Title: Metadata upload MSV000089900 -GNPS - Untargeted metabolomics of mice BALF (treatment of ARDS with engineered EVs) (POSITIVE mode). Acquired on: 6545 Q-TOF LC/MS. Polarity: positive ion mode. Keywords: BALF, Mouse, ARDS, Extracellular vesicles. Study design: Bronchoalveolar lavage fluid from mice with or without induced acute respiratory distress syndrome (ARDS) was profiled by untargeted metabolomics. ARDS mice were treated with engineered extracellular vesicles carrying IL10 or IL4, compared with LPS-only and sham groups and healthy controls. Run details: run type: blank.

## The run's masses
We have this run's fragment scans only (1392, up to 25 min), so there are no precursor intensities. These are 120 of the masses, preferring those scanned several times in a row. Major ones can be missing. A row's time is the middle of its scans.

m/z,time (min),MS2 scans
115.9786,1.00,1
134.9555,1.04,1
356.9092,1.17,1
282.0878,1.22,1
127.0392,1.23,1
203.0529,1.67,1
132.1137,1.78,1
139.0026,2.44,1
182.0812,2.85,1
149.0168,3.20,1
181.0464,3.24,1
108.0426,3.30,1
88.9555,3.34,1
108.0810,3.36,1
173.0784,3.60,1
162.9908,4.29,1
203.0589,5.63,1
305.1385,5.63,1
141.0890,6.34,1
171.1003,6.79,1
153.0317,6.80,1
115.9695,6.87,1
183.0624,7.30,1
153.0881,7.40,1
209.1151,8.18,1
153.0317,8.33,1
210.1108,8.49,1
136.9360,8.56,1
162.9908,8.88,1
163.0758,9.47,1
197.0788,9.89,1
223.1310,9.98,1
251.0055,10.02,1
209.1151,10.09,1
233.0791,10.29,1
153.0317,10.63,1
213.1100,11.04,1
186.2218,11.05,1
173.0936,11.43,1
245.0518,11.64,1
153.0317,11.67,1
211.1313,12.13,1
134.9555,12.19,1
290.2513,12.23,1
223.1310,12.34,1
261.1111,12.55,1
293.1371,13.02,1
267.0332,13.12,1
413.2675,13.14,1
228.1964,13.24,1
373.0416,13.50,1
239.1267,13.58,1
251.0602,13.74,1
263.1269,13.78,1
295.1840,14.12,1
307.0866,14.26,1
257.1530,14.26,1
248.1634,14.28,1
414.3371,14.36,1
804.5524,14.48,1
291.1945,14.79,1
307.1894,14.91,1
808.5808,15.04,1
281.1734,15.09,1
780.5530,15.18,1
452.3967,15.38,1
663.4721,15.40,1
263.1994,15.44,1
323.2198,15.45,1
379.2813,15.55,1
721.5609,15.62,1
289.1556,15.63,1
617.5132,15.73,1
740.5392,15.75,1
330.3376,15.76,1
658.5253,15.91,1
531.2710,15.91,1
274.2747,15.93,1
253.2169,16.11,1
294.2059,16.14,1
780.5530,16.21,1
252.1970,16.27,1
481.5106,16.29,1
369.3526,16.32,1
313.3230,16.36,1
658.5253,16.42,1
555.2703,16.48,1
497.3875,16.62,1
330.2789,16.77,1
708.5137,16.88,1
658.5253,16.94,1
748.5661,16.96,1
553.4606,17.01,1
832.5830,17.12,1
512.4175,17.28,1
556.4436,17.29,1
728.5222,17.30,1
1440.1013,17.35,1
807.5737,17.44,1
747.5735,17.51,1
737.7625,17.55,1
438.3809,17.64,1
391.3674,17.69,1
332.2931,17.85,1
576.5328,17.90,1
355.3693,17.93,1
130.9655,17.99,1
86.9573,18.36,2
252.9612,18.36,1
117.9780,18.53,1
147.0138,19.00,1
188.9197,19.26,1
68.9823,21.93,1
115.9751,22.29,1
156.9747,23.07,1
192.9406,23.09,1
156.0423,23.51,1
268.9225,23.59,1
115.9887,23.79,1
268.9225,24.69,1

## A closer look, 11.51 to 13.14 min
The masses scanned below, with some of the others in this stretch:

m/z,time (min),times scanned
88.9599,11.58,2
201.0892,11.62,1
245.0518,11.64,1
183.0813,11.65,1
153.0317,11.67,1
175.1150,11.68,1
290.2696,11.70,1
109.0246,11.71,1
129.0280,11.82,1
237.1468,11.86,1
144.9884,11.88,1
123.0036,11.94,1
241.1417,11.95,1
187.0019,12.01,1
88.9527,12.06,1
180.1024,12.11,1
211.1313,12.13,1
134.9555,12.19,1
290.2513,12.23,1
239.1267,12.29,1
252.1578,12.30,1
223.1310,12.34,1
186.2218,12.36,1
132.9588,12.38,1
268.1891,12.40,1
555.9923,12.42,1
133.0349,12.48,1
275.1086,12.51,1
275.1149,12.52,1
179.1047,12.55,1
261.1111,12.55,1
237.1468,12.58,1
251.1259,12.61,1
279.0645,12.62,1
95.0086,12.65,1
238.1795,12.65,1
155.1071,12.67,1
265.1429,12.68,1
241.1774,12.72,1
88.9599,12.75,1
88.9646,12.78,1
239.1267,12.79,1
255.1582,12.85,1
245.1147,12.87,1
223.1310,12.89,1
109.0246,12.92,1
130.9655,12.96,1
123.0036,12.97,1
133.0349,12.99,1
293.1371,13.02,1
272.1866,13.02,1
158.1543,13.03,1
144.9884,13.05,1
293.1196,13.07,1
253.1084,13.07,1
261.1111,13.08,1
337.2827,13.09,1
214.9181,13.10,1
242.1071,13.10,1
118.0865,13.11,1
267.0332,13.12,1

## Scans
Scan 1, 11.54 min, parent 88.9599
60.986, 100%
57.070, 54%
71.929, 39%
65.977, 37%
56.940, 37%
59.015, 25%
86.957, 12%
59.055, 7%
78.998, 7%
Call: Reads as inorganic or metal-containing ion. A better scan would help confirm this. (p = 0.68)

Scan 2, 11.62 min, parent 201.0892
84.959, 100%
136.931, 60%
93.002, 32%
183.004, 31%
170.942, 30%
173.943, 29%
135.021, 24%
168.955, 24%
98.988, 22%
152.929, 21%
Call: Not annotated.

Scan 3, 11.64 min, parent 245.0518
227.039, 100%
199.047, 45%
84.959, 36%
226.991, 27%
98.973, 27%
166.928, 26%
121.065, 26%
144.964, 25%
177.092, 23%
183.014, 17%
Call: Neutral losses: H2O to 227.039, CH2O2 to 199.047.

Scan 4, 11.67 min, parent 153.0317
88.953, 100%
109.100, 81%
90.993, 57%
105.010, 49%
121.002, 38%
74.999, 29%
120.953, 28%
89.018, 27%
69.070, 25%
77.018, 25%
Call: No annotation.

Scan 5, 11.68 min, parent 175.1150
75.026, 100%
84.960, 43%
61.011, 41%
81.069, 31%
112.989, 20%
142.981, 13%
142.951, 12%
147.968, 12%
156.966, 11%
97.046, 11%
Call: Tentative composition C9H19OS+. (p = 0.51).
Peak assignments: 61.011 = C2H5S+ loss of C7H14O; 75.026 = C3H7S+ loss of C6H12O; 81.069 = C6H9+

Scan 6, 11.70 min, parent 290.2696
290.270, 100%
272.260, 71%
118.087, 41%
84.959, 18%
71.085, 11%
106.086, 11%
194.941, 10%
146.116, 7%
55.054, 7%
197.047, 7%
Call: Tentative composition C16H36NO3+. (p = 0.61).
Peak assignments: 55.054 = C4H7+; 71.085 = C5H11+; 106.086 = C4H12NO2+ loss of C12H24O; 118.087 = C5H12NO2+ loss of C11H24O; 146.116 = C7H16NO2+ loss of C9H20O; 272.260 = C16H34NO2+ loss of H2O; 290.270 = C16H36NO3+ precursor

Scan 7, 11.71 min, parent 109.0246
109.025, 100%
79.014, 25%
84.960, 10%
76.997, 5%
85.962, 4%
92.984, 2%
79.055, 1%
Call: Neutral losses: CH2O to 79.014, CH4O to 76.997.

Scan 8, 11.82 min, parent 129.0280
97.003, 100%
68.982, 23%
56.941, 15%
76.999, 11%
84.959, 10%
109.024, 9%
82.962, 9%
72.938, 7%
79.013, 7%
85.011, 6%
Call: Reads as inorganic or metal-containing ion. A better scan would help confirm this. (p = 0.77)

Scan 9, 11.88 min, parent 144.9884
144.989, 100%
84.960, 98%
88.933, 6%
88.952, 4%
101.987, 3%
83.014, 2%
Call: Reads as inorganic or metal-containing ion. A better scan would help confirm this. (p = 0.73)

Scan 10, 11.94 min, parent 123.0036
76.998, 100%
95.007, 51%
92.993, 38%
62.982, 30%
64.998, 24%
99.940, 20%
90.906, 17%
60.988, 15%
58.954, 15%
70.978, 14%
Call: Neutral losses: CO to 95.007, CH2O to 92.993, CH2O2 to 76.998, C2H4O2 to 62.982.

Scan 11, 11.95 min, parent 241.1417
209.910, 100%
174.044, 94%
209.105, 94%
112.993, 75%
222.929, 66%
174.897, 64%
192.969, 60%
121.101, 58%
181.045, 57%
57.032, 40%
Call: Not annotated.

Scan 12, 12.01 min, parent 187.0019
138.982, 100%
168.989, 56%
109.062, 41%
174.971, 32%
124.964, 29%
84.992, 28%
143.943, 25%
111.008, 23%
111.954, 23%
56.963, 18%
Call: Neutral losses: H2O to 168.989.

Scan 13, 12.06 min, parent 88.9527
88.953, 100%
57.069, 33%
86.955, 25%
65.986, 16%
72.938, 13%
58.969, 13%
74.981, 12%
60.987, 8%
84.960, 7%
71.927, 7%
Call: Reads as inorganic or metal-containing ion. A better scan would help confirm this. (p = 0.75)

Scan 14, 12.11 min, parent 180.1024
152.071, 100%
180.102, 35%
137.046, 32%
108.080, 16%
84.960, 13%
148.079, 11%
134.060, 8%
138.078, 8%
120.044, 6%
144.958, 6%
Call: Tentatively ethyl 4-(methylamino)benzoate, CCOC(=O)c1ccc(NC)cc1 (C10H13NO2, [M+H]+). (p = 0.51). Class: Benzene and substituted derivatives.
Ranked candidates for C10H13NO2 [M+H]+: ethyl 4-(methylamino)benzoate, CCOC(=O)c1ccc(NC)cc1: 0.51; none of these: 0.49
Peak assignments: 108.080 = C7H10N+ loss of C3H4O2; 120.044 = C7H6NO+ loss of C3H8O; 134.060 = C8H8NO+ loss of C2H6O; 152.071 = C8H10NO2+ loss of C2H4; 180.102 = C10H14NO2+ precursor

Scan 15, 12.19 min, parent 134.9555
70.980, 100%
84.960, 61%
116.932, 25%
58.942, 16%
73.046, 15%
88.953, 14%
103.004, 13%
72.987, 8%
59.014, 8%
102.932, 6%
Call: Reads as inorganic or metal-containing ion. (p = 0.80)

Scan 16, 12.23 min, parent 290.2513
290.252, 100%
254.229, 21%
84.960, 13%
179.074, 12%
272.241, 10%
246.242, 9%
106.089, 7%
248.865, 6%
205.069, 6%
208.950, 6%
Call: Neutral losses: H2O to 272.241, 2 H2O to 254.229.

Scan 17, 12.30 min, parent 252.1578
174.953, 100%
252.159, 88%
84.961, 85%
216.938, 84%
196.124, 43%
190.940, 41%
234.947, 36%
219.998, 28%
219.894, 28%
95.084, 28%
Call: Tentative composition C12H23NNaO3+. This ion alone may not settle the call. Much of the strong signal is not assigned to this ion.

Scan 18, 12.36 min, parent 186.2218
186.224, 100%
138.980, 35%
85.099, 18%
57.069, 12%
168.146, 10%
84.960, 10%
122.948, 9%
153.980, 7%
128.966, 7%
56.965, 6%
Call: Unassigned.

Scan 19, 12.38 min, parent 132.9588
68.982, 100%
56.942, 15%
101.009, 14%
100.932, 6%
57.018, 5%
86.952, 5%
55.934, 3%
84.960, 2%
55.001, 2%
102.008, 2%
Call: Reads as inorganic or metal-containing ion. (p = 0.80)

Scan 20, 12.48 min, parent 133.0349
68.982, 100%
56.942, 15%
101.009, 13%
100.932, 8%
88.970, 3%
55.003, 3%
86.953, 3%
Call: Probably not a sample metabolite as such: magnesium adduct ion, MgC3H9O4+. (p = 0.74)

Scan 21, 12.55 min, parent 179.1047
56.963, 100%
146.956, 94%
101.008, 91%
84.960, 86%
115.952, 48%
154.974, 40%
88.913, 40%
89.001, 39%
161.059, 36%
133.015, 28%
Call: Tentative composition C9H16NaO2+. This ion alone may not settle the call. Much of the strong signal is not assigned to this ion.

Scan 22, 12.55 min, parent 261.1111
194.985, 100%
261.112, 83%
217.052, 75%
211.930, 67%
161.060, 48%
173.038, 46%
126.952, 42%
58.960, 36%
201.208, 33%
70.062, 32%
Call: Not annotated.

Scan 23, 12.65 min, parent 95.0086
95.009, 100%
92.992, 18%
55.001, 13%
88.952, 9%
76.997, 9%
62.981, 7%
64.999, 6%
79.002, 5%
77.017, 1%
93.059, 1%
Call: Neutral losses: H2O to 76.997, CH2O to 64.999, CH4O to 62.981.

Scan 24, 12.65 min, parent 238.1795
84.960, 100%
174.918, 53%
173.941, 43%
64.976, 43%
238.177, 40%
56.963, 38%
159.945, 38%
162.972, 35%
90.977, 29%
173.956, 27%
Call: The ion is C12H25NNaO2+. This ion alone may not settle the call. Much of the strong signal is not assigned to this ion.

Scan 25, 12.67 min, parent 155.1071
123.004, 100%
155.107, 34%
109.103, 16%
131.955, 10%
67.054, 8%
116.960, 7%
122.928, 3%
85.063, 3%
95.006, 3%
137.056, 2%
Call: Neutral losses: CH2O2 to 109.103.

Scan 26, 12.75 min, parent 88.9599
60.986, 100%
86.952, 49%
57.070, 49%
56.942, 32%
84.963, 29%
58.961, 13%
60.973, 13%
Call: Reads as inorganic or metal-containing ion. (p = 0.80)

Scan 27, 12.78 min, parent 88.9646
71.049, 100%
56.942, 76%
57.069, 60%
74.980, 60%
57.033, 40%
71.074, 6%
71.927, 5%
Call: Reads as inorganic or metal-containing ion. A better scan would help confirm this. (p = 0.54)

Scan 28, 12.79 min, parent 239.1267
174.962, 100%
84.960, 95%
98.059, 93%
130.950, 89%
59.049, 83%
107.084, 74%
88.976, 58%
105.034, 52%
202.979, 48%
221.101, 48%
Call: Neutral losses: C5H8O4 to 107.084.

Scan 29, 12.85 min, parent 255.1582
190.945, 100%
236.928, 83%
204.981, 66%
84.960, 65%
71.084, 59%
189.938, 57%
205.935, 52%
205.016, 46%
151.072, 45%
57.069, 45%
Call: Not annotated.

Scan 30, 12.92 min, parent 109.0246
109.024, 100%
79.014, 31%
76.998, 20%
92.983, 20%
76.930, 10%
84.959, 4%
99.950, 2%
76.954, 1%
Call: Neutral losses: CH2O to 79.014, CH4O to 76.998.

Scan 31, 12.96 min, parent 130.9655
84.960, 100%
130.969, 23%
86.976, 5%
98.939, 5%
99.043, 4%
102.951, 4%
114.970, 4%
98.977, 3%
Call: Reads as inorganic or metal-containing ion. A better scan would help confirm this. (p = 0.75)

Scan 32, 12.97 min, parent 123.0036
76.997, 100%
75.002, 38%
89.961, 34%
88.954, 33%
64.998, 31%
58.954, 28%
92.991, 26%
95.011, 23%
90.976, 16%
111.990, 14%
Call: Reads as inorganic or metal-containing ion. A better scan would help confirm this. (p = 0.77)

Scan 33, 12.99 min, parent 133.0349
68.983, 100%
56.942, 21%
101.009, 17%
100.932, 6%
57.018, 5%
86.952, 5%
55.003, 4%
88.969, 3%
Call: Probably not a sample metabolite as such: magnesium adduct ion, MgC3H9O4+. (p = 0.74)

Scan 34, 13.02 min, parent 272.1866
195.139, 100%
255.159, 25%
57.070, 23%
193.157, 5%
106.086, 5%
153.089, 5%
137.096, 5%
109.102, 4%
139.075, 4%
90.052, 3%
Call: The ion is C14H26NO4+. (p = 1.00).
Peak assignments: 57.070 = C4H9+; 109.102 = C8H13+ loss of C6H13NO4; 137.096 = C9H13O+ loss of C5H13NO3; 193.157 = C13H21O+ loss of CH5NO3; 195.139 = C12H19O2+ loss of C2H7NO2; 255.159 = C14H23O4+ loss of NH3

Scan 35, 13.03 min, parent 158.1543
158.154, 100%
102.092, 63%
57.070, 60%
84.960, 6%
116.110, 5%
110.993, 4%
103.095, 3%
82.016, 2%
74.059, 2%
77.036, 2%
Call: C9H20NO+; most likely C9H19NO as [M+H]+. No structure assigned. (p = 0.95).
Peak assignments: 57.070 = C4H9+ loss of C5H11NO; 102.092 = C5H12NO+ loss of C4H8; 158.154 = C9H20NO+ precursor

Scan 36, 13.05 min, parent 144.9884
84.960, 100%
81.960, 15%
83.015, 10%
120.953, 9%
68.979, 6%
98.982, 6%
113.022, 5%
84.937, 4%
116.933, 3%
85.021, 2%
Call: Reads as inorganic or metal-containing ion. (p = 0.80)

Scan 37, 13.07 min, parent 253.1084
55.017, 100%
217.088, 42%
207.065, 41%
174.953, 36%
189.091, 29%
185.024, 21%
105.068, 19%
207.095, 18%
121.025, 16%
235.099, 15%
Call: The ion is C13H17O5+. (p = 0.93).
Peak assignments: 55.017 = C3H3O+ loss of C10H14O4; 105.068 = C8H9+ loss of C5H8O5; 189.091 = C12H13O2+ loss of CH2O2 + H2O; 207.065 = C11H11O4+ loss of C2H6O; 217.088 = C13H13O3+ loss of 2 H2O; 235.099 = C13H15O4+ loss of H2O

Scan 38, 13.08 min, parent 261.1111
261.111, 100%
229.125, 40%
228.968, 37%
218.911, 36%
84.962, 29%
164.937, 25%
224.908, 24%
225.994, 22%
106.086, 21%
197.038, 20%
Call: Not annotated.

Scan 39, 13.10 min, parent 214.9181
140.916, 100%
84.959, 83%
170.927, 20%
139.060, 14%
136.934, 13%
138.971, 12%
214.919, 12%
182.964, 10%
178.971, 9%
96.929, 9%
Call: Reads as inorganic or metal-containing ion. (p = 0.80)

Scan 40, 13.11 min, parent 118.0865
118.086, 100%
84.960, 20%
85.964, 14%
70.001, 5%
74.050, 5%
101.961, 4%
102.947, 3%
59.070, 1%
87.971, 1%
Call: Reads as inorganic or metal-containing ion. (p = 0.80)

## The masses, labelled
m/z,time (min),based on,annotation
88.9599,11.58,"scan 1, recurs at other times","probably an inorganic or metal-containing ion (perhaps background, or a peak's tail)"
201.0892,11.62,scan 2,unknown
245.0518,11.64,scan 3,unknown
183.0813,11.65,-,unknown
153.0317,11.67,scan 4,unknown
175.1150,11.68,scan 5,tentatively C9H19OS+
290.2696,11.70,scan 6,tentatively C16H36NO3+
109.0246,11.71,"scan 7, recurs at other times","unknown (perhaps background, or a peak's tail)"
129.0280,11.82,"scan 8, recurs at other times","probably an inorganic or metal-containing ion (perhaps background, or a peak's tail)"
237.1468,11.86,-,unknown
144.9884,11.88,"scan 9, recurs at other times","probably an inorganic or metal-containing ion (perhaps background, or a peak's tail)"
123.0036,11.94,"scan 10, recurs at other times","unknown (perhaps background, or a peak's tail)"
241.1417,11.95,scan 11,unknown
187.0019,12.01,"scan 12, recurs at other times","unknown (perhaps background, or a peak's tail)"
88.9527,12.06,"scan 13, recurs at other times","probably an inorganic or metal-containing ion (perhaps background, or a peak's tail)"
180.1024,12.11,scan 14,"tentatively ethyl 4-(methylamino)benzoate, C10H13NO2 [M+H]+"
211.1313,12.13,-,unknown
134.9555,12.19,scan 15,probably an inorganic or metal-containing ion
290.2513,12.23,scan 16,unknown
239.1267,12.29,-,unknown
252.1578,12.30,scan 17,tentatively C12H23NNaO3+ (the spectrum may be mixed)
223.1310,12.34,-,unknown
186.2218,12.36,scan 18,unknown
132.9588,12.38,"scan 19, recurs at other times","probably an inorganic or metal-containing ion (perhaps background, or a peak's tail)"
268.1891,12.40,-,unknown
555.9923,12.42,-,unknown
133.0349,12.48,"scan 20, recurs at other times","probably a magnesium adduct ion (perhaps background, or a peak's tail)"
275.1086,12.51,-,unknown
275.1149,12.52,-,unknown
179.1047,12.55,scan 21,tentatively C9H16NaO2+ (the spectrum may be mixed)
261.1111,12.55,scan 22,unknown
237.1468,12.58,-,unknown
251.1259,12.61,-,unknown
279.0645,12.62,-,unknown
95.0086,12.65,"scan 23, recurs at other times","unknown (perhaps background, or a peak's tail)"
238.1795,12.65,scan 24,probably C12H25NNaO2+ (the spectrum may be mixed)
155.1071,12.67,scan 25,unknown
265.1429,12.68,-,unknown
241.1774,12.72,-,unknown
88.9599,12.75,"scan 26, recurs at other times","probably an inorganic or metal-containing ion (perhaps background, or a peak's tail)"
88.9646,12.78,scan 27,probably an inorganic or metal-containing ion
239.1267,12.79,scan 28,unknown
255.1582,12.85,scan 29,unknown
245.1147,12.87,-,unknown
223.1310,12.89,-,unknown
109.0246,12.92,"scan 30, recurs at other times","unknown (perhaps background, or a peak's tail)"
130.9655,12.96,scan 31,probably an inorganic or metal-containing ion
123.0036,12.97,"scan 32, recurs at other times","probably an inorganic or metal-containing ion (perhaps background, or a peak's tail)"
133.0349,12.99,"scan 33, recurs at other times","probably a magnesium adduct ion (perhaps background, or a peak's tail)"
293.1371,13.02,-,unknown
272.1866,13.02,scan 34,C14H26NO4+
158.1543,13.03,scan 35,probably C9H19NO [M+H]+
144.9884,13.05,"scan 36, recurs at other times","probably an inorganic or metal-containing ion (perhaps background, or a peak's tail)"
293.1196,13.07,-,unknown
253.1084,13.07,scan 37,C13H17O5+
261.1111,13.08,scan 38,unknown
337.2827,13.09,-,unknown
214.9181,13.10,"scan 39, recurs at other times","probably an inorganic or metal-containing ion (perhaps background, or a peak's tail)"
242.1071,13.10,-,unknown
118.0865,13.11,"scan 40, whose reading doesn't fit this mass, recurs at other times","unknown (perhaps background, or a peak's tail)"
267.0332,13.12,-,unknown